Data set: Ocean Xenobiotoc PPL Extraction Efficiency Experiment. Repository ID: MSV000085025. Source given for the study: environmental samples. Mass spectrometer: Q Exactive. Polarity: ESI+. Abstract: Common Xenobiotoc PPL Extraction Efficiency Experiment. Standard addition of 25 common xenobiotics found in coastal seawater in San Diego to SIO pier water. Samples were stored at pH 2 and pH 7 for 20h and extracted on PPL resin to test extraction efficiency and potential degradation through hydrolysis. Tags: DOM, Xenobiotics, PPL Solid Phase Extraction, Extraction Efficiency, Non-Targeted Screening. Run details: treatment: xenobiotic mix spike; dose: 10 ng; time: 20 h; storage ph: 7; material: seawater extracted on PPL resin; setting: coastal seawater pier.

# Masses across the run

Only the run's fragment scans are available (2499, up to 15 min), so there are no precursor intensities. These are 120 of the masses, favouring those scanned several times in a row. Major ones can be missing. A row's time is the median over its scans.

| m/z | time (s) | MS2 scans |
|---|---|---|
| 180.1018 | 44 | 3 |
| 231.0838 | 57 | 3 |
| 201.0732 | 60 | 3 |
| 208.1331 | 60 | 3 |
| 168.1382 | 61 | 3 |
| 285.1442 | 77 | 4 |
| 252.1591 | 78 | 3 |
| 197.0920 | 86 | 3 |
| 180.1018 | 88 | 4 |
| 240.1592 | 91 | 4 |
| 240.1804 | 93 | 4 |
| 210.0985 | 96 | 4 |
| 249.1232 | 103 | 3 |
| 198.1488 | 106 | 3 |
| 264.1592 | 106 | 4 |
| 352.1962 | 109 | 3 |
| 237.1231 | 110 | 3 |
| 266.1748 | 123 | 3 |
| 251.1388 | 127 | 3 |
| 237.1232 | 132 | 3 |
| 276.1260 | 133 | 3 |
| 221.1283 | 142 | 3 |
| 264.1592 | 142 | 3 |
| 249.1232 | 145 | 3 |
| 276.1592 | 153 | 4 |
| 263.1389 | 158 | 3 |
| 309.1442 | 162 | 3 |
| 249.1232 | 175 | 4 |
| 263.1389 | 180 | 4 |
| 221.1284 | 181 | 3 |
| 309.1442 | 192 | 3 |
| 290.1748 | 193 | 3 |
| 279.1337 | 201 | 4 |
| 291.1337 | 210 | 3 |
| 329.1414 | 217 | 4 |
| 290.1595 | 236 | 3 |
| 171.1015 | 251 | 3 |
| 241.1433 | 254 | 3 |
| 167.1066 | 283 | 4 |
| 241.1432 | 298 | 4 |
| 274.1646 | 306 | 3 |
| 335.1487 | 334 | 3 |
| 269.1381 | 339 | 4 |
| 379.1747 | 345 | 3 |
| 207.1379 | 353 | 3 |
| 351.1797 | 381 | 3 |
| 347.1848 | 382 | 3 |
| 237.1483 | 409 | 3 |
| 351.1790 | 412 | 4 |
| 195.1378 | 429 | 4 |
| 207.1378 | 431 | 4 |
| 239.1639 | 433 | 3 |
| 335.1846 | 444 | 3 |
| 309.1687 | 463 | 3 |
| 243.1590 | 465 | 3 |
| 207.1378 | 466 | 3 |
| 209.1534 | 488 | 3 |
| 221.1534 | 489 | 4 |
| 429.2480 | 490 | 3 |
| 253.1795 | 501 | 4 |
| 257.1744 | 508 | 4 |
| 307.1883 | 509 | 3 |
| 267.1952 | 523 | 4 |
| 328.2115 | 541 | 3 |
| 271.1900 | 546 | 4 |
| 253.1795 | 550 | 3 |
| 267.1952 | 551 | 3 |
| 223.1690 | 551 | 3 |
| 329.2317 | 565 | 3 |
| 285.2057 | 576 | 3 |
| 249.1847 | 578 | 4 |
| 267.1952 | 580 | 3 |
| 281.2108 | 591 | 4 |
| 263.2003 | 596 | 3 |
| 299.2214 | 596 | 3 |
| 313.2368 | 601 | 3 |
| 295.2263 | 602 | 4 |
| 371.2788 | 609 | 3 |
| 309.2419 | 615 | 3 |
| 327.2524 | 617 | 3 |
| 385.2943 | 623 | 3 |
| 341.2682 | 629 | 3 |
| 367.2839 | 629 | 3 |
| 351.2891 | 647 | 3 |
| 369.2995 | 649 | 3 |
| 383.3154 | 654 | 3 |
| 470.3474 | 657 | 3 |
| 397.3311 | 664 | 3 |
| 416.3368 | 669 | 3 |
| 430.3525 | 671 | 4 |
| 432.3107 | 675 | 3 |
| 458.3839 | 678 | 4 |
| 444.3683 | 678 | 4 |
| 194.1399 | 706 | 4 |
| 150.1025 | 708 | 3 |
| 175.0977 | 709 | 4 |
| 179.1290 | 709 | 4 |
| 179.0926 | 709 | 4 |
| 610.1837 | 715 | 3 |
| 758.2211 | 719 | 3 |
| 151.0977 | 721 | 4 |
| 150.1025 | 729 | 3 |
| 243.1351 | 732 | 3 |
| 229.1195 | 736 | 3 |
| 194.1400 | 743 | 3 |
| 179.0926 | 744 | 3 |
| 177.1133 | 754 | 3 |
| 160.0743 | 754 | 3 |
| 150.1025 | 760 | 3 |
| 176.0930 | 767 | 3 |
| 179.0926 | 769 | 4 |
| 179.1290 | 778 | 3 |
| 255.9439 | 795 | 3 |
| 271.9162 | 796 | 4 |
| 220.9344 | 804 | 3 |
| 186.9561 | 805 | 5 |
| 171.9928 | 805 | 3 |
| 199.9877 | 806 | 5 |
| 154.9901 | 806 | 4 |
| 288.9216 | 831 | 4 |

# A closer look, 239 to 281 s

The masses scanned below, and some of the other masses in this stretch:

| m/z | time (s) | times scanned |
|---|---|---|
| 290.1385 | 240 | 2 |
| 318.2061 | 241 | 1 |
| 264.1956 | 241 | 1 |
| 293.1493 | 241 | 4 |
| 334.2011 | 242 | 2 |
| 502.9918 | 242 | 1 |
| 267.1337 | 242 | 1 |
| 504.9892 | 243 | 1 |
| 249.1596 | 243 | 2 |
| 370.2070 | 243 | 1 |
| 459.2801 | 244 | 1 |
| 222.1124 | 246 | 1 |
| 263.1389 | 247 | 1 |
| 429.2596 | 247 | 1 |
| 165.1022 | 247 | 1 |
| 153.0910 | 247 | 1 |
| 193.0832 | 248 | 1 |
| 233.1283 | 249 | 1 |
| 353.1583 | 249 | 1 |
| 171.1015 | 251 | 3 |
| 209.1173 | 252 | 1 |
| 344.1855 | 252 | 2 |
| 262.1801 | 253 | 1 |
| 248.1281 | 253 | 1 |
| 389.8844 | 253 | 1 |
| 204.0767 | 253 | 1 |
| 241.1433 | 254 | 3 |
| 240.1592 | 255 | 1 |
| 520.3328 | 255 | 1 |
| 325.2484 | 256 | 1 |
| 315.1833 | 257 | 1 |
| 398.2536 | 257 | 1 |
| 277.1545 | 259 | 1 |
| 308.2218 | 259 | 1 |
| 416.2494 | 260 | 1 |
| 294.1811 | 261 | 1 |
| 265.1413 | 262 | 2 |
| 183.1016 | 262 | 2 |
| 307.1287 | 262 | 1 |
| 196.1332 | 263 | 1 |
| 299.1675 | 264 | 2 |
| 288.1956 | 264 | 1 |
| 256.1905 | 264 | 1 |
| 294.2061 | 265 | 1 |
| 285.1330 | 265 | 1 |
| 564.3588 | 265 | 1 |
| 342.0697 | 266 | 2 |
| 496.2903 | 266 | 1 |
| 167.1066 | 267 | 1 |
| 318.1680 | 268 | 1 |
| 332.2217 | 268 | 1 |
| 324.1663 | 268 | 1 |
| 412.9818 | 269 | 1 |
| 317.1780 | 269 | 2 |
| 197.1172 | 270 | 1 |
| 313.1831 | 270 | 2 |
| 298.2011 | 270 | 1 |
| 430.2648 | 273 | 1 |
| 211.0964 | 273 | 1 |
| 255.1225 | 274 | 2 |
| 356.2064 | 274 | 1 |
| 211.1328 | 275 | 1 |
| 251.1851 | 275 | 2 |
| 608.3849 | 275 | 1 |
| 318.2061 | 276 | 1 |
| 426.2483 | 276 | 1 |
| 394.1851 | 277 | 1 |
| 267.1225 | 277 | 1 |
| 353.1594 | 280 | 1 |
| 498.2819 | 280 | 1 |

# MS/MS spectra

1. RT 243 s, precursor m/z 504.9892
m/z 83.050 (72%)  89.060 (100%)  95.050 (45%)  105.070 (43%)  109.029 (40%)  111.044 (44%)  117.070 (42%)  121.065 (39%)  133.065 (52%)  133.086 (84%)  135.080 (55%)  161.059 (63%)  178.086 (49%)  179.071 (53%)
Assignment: Fragments with one fitting formula: 135.080 C9H11O+, 121.065 C8H9O+, 117.070 C9H9+, 111.044 C6H7O2+, 109.029 C6H5O2+, 105.070 C8H9+, 95.050 C6H7O+, 89.060 C4H9O2+, 83.050 C5H7O+. Formula: undetermined. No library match.

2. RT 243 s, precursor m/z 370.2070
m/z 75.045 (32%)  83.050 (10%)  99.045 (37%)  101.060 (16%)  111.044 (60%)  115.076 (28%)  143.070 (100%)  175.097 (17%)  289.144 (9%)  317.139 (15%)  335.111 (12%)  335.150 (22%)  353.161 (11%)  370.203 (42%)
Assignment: Ion formula probably C15H32NO9+. (p = 0.56).
Peak formulas, by exact mass: 75.045 C3H7O2+; 83.050 C5H7O+; 99.045 C5H7O2+; 101.060 C5H9O2+; 111.044 C6H7O2+; 115.076 C6H11O2+; 143.070 C7H11O3+; 175.097 C8H15O4+

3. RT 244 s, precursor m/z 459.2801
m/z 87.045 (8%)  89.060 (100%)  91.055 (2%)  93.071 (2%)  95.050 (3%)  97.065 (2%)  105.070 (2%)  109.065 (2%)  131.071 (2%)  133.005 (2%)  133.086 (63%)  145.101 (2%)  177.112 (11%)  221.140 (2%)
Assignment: Likely decaethylene glycol, OCCOCCOCCOCCOCCOCCOCCOCCOCCOCCO (C20H42O11, [M+H]+). (p = 0.88). Likely class: Organooxygen compounds.
Peak formulas, by exact mass: 87.045 C4H7O2+; 89.060 C4H9O2+ (*CCOCCO); 177.112 C8H17O4+ (*CCOCCOCCOCCO)
Structure candidates for C20H42O11 [M+H]+, most likely first: decaethylene glycol, OCCOCCOCCOCCOCCOCCOCCOCCOCCOCCO (0.88); other (0.12)

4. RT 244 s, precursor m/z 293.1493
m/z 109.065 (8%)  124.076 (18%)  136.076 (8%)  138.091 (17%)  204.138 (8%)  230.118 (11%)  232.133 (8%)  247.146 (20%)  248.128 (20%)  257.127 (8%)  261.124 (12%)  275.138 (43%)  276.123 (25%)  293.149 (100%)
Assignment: C15H21N2O4+; most likely C15H20N2O4 as [M+H]+. No structure assigned. (p = 0.73).
Peak formulas, by exact mass: 109.065 C7H9O+; 124.076 C7H10NO+; 136.076 C8H10NO+; 138.091 C8H12NO+; 204.138 C13H18NO+ (C2H3NO3 lost); 230.118 C14H16NO2+ (CH5NO2 lost); 232.133 C14H18NO2+ (CH3NO2 lost); 248.128 C14H18NO3+ (CH3NO lost); 261.124 C14H17N2O3+ (CH4O lost); 276.123 C15H18NO4+ (NH3 lost); 293.149 C15H21N2O4+ (precursor)
Structure candidates for C15H20N2O4 [M+H]+, most likely first: Bripiodionen, CC(C)C1OC(=C2C(=O)C(CC(N)=O)N=C2O)C=CC1C (0.17); Epiderstatin, CC1CC(C)C(O)=NC1=CC(=O)CC1CC(=O)N=C(O)C1 (0.09); other (0.74)

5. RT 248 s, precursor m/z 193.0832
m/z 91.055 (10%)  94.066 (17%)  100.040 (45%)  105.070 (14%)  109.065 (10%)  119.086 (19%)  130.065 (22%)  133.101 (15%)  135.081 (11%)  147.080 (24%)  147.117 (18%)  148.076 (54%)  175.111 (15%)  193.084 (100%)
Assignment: C9H14NaO3+; most likely C9H14O3 as [M+Na]+. No structure assigned.

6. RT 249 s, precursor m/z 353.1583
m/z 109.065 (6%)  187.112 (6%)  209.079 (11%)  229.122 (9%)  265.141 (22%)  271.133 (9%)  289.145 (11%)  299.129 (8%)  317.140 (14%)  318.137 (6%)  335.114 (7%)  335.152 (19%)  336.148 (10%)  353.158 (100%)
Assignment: C18H25O7+; most likely C18H24O7 as [M+H]+. No structure assigned. This scan alone may not settle the call. (p = 0.91).
Peak formulas, by exact mass: 109.065 C7H9O+; 187.112 C13H15O+; 229.122 C15H17O2+; 271.133 C17H19O3+; 289.145 C17H21O4+ (CH2O2 + H2O lost); 299.129 C18H19O4+ (3 H2O lost); 353.158 C18H25O7+ (precursor)

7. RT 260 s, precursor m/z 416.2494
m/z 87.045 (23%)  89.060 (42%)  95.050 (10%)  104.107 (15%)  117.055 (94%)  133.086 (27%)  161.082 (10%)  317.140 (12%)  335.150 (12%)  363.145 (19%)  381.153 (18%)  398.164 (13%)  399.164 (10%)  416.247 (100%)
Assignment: Fragments with one fitting formula: 161.082 C7H13O4+, 117.055 C5H9O3+, 104.107 C5H14NO+, 95.050 C6H7O+, 89.060 C4H9O2+, 87.045 C4H7O2+. Formula candidates: C17H38NO10+, score 0.15. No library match.

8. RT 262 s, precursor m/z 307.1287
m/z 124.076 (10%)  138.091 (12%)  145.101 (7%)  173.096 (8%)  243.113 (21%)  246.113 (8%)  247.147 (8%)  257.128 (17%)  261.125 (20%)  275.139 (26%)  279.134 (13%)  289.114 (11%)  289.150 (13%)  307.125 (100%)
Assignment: Neutral losses: CO to 279.134, CH2O2 to 261.125, CH2O2 + H2O to 243.113. Fragments with one fitting formula: 145.101 C11H13+, 138.091 C8H12NO+, 124.076 C7H10NO+. Formula: undetermined. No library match.

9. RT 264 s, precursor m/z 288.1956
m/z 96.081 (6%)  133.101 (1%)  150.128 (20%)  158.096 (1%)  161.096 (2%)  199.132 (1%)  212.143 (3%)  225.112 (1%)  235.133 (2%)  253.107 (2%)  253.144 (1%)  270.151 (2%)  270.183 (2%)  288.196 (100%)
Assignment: Composition C18H26NO2+; not identified further. (p = 0.98).
Peak formulas, by exact mass: 96.081 C6H10N+; 150.128 C10H16N+; 158.096 C11H12N+; 161.096 C11H13O+; 212.143 C15H18N+ (C3H8O2 lost); 288.196 C18H26NO2+ (precursor)

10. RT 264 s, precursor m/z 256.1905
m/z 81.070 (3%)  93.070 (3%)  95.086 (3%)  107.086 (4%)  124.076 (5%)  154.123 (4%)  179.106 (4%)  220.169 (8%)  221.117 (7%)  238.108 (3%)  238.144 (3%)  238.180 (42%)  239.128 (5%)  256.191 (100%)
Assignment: Composition C14H26NO3+; not identified further. (p = 0.98).
Peak formulas, by exact mass: 81.070 C6H9+; 93.070 C7H9+; 95.086 C7H11+; 107.086 C8H11+; 124.076 C7H10NO+; 154.123 C9H16NO+; 179.106 C11H15O2+; 220.169 C14H22NO+ (2 H2O lost); 238.180 C14H24NO2+ (H2O lost); 256.191 C14H26NO3+ (precursor)

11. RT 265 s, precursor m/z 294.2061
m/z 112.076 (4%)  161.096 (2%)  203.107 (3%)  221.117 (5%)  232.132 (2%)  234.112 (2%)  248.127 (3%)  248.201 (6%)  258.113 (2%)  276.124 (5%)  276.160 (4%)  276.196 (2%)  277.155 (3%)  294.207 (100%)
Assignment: Composition C17H28NO3+; not identified further. (p = 1.00).
Peak formulas, by exact mass: 112.076 C6H10NO+; 161.096 C11H13O+; 221.117 C13H17O3+ (C4H11N lost); 248.201 C16H26NO+ (CH2O2 lost); 276.196 C17H26NO2+ (H2O lost); 294.207 C17H28NO3+ (precursor)

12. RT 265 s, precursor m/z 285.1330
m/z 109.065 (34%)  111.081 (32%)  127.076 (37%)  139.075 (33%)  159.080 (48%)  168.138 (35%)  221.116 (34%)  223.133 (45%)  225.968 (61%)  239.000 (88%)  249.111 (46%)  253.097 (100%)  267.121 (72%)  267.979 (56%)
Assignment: Ion formula probably C14H21O6+. (p = 0.60).
Peak formulas, by exact mass: 109.065 C7H9O+; 111.081 C7H11O+; 127.076 C7H11O2+; 139.075 C8H11O2+; 159.080 C11H11O+; 223.133 C13H19O3+ (CH2O3 lost)

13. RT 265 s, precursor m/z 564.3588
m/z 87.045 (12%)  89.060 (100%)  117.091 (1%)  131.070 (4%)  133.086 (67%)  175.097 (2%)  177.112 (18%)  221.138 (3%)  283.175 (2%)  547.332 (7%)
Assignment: [M+NH4]+ of dodecaethylene glycol (C24H50O13); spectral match. OCCOCCOCCOCCOCCOCCOCCOCCOCCOCCOCCOCCO. Compound class: Organooxygen compounds.
Peak formulas, by exact mass: 87.045 C4H7O2+; 89.060 C4H9O2+ (*CCOCCO); 117.091 C6H13O2+; 131.070 C6H11O3+; 175.097 C8H15O4+; 177.112 C8H17O4+ (*CCOCCOCCOCCO); 221.138 C10H21O5+ (*CCOCCOCCOCCOCCO); 547.332 C24H51O13+ (NH3 lost)

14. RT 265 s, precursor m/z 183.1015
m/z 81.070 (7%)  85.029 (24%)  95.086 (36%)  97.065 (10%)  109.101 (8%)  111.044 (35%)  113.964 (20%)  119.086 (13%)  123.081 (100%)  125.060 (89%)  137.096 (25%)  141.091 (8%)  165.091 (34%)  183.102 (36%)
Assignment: Composition C10H15O3+; not identified further. (p = 1.00).
Peak formulas, by exact mass: 81.070 C6H9+; 85.029 C4H5O2+ (C6H10O lost); 95.086 C7H11+ (C3H4O3 lost); 97.065 C6H9O+ (C4H6O2 lost); 109.101 C8H13+ (C2H2O3 lost); 111.044 C6H7O2+ (C4H8O lost); 119.086 C9H11+ (CH2O2 + H2O lost); 125.060 C7H9O2+ (C3H6O lost); 137.096 C9H13O+ (CH2O2 lost); 141.091 C8H13O2+ (C2H2O lost); 165.091 C10H13O2+ (H2O lost); 183.102 C10H15O3+ (precursor)

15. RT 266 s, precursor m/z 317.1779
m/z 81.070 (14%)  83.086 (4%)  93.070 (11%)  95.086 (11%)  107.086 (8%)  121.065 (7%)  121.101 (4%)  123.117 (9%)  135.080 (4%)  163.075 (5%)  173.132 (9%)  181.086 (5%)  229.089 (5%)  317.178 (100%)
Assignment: Ion formula probably C16H29O4S+. This ion alone may not settle the call. (p = 0.74).
Peak formulas, by exact mass: 81.070 C6H9+; 83.086 C6H11+; 93.070 C7H9+; 95.086 C7H11+; 107.086 C8H11+; 121.065 C8H9O+; 123.117 C9H15+; 135.080 C9H11O+; 163.075 C10H11O2+; 173.132 C13H17+; 181.086 C10H13O3+; 229.089 C11H17O3S+ (C5H12O lost); 317.178 C16H29O4S+ (precursor)

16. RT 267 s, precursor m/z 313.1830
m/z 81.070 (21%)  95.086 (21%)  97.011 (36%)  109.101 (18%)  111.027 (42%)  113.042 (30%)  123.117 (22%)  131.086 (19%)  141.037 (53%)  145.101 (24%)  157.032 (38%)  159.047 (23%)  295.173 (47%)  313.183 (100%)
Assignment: Ion formula probably C17H29O3S+. (p = 0.85).
Peak formulas, by exact mass: 81.070 C6H9+; 95.086 C7H11+; 97.011 C5H5S+; 109.101 C8H13+; 111.027 C6H7S+; 113.042 C6H9S+; 123.117 C9H15+; 131.086 C10H11+; 141.037 C7H9OS+; 145.101 C11H13+; 157.032 C7H9O2S+; 159.047 C7H11O2S+; 295.173 C17H27O2S+ (H2O lost); 313.183 C17H29O3S+ (precursor)

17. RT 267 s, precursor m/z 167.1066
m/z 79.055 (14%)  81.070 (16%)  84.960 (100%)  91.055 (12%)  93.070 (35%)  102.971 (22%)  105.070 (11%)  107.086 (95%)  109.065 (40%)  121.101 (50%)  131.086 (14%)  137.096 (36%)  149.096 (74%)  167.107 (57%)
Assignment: Composition C10H15O2+; not identified further. (p = 1.00).
Peak formulas, by exact mass: 79.055 C6H7+ (C4H8O2 lost); 81.070 C6H9+ (C4H6O2 lost); 91.055 C7H7+ (C3H8O2 lost); 93.070 C7H9+ (C3H6O2 lost); 105.070 C8H9+ (C2H6O2 lost); 107.086 C8H11+ (C2H4O2 lost); 109.065 C7H9O+ (C3H6O lost); 131.086 C10H11+ (2 H2O lost); 137.096 C9H13O+ (CH2O lost); 149.096 C10H13O+ (H2O lost); 167.107 C10H15O2+ (precursor)

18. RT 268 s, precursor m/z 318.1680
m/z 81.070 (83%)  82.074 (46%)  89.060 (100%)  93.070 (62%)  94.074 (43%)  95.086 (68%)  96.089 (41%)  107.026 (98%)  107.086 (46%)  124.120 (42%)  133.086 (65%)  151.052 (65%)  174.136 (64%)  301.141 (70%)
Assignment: C12H29ClNO6+; most likely C12H25ClO6 as [M+NH4]+. No structure assigned. This scan alone may not settle the call. (p = 0.89).
Peak formulas, by exact mass: 81.070 C6H9+; 89.060 C4H9O2+; 93.070 C7H9+; 95.086 C7H11+; 107.026 C4H8ClO+; 107.086 C8H11+; 151.052 C6H12ClO2+; 301.141 C12H26ClO6+ (NH3 lost)
Structure candidates for C12H25ClO6 [M+NH4]+, most likely first: OCCOCCOCCOCCOCCOCCCl (0.43); other (0.57)

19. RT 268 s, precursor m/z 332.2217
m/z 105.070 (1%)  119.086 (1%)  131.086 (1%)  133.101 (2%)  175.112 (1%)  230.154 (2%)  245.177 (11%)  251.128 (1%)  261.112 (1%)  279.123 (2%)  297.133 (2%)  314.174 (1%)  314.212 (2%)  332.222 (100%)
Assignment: Composition C20H30NO3+; not identified further. (p = 0.95).
Peak formulas, by exact mass: 105.070 C8H9+; 119.086 C9H11+; 131.086 C10H11+; 175.112 C12H15O+; 230.154 C15H20NO+; 245.177 C16H23NO+•; 314.212 C20H28NO2+ (H2O lost); 332.222 C20H30NO3+ (precursor)

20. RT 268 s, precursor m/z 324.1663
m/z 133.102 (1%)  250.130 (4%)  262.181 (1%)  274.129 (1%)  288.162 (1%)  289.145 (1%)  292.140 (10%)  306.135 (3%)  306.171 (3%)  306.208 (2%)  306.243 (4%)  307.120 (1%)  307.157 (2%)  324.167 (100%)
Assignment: Neutral losses: CH4O to 292.140. Formula: undetermined. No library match.

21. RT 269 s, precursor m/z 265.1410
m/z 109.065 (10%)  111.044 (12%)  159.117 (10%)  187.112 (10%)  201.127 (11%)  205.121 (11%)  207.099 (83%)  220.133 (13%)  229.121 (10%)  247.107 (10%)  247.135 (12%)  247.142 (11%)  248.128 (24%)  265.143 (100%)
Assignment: C13H22NaO4+; most likely C13H22O4 as [M+Na]+. No structure assigned. This scan alone may not settle the call. (p = 0.77).
Peak formulas, by exact mass: 109.065 C7H9O+; 111.044 C6H7O2+; 159.117 C12H15+; 187.112 C13H15O+; 207.099 C10H16NaO3+ (C3H6O lost); 265.143 C13H22NaO4+ (precursor)

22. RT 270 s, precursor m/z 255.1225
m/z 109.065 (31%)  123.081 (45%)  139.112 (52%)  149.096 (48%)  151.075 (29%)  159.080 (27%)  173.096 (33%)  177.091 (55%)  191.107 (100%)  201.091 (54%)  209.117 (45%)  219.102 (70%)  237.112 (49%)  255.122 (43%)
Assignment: C13H19O5+; most likely C13H18O5 as [M+H]+. No structure assigned. (p = 0.92).
Peak formulas, by exact mass: 109.065 C7H9O+; 139.112 C9H15O+; 149.096 C10H13O+; 151.075 C9H11O2+; 159.080 C11H11O+; 173.096 C12H13O+; 177.091 C11H13O2+ (C2H6O3 lost); 191.107 C12H15O2+ (CH2O2 + H2O lost); 201.091 C13H13O2+ (3 H2O lost); 209.117 C12H17O3+ (CH2O2 lost); 219.102 C13H15O3+ (2 H2O lost); 237.112 C13H17O4+ (H2O lost); 255.122 C13H19O5+ (precursor)

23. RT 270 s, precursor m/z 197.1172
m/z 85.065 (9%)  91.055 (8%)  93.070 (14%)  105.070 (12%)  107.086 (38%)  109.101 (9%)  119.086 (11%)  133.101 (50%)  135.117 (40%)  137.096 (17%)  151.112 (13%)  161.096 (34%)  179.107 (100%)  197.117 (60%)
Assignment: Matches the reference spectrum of Loliolide. Formula C11H16O3, ion [M+H]+, structure C12(C)CC(O)CC(C)(C)C1=CC(=O)O2. Regioisomers cannot be ruled out by MS2. Class: Organoheterocyclic compounds / Benzofurans.
Peak formulas, by exact mass: 91.055 C7H7+; 93.070 C7H9+; 105.070 C8H9+ (C3H8O3 lost); 107.086 C8H11+ (C3H6O3 lost); 109.101 C8H13+ (C3H4O3 lost); 119.086 C9H11+ (C2H6O3 lost); 135.117 C10H15+ (CH2O3 lost); 137.096 C9H13O+ (C2H4O2 lost); 151.112 C10H15O+ (CH2O2 lost); 161.096 C11H13O+ (2 H2O lost); 179.107 C11H15O2+ (H2O lost); 197.117 C11H17O3+ (precursor)

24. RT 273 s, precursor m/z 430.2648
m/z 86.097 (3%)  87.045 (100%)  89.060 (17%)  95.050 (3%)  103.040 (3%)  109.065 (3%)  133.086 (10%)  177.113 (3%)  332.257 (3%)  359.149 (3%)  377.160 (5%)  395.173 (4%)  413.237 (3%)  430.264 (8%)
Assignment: C18H40NO10+; most likely C18H36O10 as [M+NH4]+. No structure assigned. (p = 0.96).
Peak formulas, by exact mass: 87.045 C4H7O2+; 89.060 C4H9O2+; 430.264 C18H40NO10+ (precursor)
Structure candidates for C18H36O10 [M+NH4]+, most likely first: CC(=O)OCCOCCOCCOCCOCCOCCOCCOCCO (in silico) (0.19); OCCOCCOCCOC=COCCOCCOCCOCCOCCO (0.04); other (0.77)

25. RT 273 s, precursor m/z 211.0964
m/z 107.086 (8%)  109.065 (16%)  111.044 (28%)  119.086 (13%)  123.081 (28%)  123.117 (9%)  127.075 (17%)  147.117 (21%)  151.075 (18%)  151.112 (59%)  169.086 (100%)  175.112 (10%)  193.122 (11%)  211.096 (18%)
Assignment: C11H15O4+; most likely C11H14O4 as [M+H]+. No structure assigned. (p = 0.97).
Peak formulas, by exact mass: 107.086 C8H11+; 109.065 C7H9O+; 111.044 C6H7O2+; 119.086 C9H11+ (C2H4O4 lost); 123.117 C9H15+ (C2O4 lost); 127.075 C7H11O2+ (C4H4O2 lost); 151.075 C9H11O2+ (C2H4O2 lost); 169.086 C9H13O3+ (C2H2O lost); 211.096 C11H15O4+ (precursor)

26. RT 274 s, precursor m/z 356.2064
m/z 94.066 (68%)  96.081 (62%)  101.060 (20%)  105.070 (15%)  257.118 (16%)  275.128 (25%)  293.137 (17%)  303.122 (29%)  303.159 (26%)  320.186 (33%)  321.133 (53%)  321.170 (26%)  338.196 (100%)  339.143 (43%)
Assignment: Composition C18H30NO6+; not identified further. (p = 0.99).
Peak formulas, by exact mass: 94.066 C6H8N+; 96.081 C6H10N+; 101.060 C5H9O2+; 105.070 C8H9+; 257.118 C16H17O3+; 275.128 C16H19O4+; 303.159 C18H23O4+ (2 H2O + NH3 lost); 320.186 C18H26NO4+ (2 H2O lost); 321.170 C18H25O5+ (H2O + NH3 lost); 338.196 C18H28NO5+ (H2O lost)

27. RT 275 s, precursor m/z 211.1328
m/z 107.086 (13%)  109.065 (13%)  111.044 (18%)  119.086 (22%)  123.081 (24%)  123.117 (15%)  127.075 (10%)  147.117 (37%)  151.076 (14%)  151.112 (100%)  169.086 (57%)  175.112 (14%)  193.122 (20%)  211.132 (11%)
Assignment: C12H19O3+; most likely C12H18O3 as [M+H]+. No structure assigned. (p = 0.74).
Peak formulas, by exact mass: 107.086 C8H11+; 109.065 C7H9O+; 111.044 C6H7O2+; 119.086 C9H11+ (C3H8O3 lost); 123.117 C9H15+ (C3H4O3 lost); 127.075 C7H11O2+ (C5H8O lost); 147.117 C11H15+ (CH2O2 + H2O lost); 151.076 C9H11O2+ (C3H8O lost); 151.112 C10H15O+ (C2H4O2 lost); 169.086 C9H13O3+ (C3H6 lost); 175.112 C12H15O+ (2 H2O lost); 193.122 C12H17O2+ (H2O lost); 211.132 C12H19O3+ (precursor)

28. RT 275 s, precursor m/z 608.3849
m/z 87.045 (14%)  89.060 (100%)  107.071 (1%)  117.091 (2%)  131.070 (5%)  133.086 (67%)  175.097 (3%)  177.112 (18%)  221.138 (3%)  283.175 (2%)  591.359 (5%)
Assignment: C26H54O14, [M+NH4]+: HO-PEG13-OH or an isomer (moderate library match). OCCOCCOCCOCCOCCOCCOCCOCCOCCOCCOCCOCCOCCO.
Peak formulas, by exact mass: 87.045 C4H7O2+; 89.060 C4H9O2+; 117.091 C6H13O2+; 177.112 C8H17O4+; 221.138 C10H21O5+

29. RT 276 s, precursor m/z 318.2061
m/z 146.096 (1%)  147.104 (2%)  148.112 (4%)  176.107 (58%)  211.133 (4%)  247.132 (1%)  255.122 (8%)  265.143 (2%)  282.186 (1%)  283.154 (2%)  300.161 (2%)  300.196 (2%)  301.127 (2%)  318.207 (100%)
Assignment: Composition C19H28NO3+; not identified further. (p = 0.94).
Peak formulas, by exact mass: 148.112 C10H14N+; 176.107 C11H14NO+; 211.133 C12H19O3+; 318.207 C19H28NO3+ (precursor)

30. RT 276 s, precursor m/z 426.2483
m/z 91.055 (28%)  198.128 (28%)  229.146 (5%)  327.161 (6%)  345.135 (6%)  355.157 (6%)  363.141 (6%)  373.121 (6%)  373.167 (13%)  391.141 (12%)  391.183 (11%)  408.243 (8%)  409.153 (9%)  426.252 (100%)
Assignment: Ion formula probably C22H36NO7+.

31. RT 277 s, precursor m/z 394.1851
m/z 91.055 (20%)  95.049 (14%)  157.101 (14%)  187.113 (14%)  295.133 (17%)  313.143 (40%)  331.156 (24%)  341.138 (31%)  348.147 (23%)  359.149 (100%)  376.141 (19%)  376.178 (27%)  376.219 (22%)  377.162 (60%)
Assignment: Neutral losses: H2O + NH3 to 359.149. Fragments with one fitting formula: 95.049 C6H7O+, 91.055 C7H7+. Formula: undetermined. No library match.

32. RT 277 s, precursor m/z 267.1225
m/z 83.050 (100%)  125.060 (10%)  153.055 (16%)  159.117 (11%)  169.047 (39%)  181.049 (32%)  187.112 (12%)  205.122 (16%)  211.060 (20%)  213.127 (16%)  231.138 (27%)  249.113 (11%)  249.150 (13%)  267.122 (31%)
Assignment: C14H19O5+; most likely C14H18O5 as [M+H]+. No structure assigned. (p = 0.78).
Peak formulas, by exact mass: 83.050 C5H7O+; 125.060 C7H9O2+; 153.055 C8H9O3+; 159.117 C12H15+; 181.049 C9H9O4+ (C5H10O lost); 187.112 C13H15O+ (CH4O4 lost); 205.122 C13H17O2+ (CH2O3 lost); 211.060 C10H11O5+ (C4H8 lost); 249.113 C14H17O4+ (H2O lost); 267.122 C14H19O5+ (precursor)

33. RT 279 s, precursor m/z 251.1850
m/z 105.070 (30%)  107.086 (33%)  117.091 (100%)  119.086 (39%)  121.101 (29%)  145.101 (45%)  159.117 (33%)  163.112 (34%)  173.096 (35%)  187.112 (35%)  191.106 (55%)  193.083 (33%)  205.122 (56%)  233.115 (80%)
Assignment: Fragments with one fitting formula: 119.086 C9H11+, 117.091 C6H13O2+, 107.086 C8H11+, 105.070 C8H9+. Formula: undetermined. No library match.

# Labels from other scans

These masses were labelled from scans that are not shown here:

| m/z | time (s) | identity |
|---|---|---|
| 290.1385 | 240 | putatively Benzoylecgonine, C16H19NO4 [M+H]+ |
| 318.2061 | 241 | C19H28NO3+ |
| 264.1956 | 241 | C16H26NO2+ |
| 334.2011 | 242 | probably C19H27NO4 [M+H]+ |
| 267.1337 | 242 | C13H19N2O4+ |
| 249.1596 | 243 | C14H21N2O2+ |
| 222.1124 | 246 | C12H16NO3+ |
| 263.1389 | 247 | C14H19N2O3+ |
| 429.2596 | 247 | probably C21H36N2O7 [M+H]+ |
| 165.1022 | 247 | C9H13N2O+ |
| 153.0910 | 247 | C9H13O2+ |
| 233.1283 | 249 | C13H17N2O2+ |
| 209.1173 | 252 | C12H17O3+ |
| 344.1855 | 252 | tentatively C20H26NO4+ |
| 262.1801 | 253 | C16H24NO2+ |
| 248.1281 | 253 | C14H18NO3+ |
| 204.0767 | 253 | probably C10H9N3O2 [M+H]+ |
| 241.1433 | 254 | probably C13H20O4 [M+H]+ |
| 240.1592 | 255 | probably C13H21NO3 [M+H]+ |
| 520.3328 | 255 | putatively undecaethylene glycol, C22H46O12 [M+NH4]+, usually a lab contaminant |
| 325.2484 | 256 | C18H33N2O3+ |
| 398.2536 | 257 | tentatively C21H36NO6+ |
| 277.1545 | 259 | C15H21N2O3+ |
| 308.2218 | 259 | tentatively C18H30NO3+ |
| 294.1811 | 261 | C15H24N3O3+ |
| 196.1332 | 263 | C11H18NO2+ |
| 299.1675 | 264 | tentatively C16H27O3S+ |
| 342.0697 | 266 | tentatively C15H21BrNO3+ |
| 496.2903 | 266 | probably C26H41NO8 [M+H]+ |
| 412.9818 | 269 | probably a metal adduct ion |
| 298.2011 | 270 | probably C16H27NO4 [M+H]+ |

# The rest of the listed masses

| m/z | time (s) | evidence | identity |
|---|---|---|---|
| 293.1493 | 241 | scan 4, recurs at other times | probably C15H20N2O4 [M+H]+ (perhaps background, or a peak's tail) |
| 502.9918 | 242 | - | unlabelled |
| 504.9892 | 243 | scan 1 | unlabelled |
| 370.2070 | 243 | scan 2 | tentatively C15H32NO9+ |
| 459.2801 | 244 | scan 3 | likely decaethylene glycol, C20H42O11 [M+H]+, usually a lab contaminant |
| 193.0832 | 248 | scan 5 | probably C9H14O3 [M+Na]+ |
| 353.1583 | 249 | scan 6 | probably C18H24O7 [M+H]+ |
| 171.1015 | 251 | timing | probably [M+H]+ of the molecule that gives 193.0832 (C9H14O3) |
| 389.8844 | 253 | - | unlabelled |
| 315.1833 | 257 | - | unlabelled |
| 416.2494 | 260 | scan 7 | unlabelled |
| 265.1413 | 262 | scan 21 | probably C13H22O4 [M+Na]+ |
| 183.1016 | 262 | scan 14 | C10H15O3+ |
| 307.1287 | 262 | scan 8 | unlabelled |
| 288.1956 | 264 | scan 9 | C18H26NO2+ |
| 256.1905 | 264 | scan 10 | C14H26NO3+ |
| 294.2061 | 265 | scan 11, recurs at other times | C17H28NO3+ (perhaps background, or a peak's tail) |
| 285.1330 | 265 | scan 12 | tentatively C14H21O6+ |
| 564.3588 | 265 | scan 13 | putatively dodecaethylene glycol, C24H50O13 [M+NH4]+, usually a lab contaminant |
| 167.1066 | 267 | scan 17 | C10H15O2+ |
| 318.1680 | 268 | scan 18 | probably C12H25ClO6 [M+NH4]+ |
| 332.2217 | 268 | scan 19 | C20H30NO3+ |
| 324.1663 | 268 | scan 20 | unlabelled |
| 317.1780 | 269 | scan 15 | tentatively C16H29O4S+ |
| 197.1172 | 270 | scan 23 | putatively Loliolide, C11H16O3 [M+H]+ |
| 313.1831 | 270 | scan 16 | tentatively C17H29O3S+ |
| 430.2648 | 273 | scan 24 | probably C18H36O10 [M+NH4]+ |
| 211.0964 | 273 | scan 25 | probably C11H14O4 [M+H]+ |
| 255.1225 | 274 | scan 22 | probably C13H18O5 [M+H]+ |
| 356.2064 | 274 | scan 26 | C18H30NO6+ |
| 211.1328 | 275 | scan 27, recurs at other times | probably C12H18O3 [M+H]+ (perhaps background, or a peak's tail) |
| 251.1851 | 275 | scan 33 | unlabelled |
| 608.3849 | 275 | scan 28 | tentatively HO-PEG13-OH or an isomer, C26H54O14 [M+NH4]+, usually a lab contaminant |
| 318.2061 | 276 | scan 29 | C19H28NO3+ |
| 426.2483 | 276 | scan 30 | tentatively C22H36NO7+ |
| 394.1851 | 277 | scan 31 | unlabelled |
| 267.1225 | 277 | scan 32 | probably C14H18O5 [M+H]+ |
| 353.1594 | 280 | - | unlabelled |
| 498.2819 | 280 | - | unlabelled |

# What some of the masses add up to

- At 248 s, 2 masses probably come from one molecule, C9H14O3: 193.0832 [M+Na]+ and 171.1015 [M+H]+.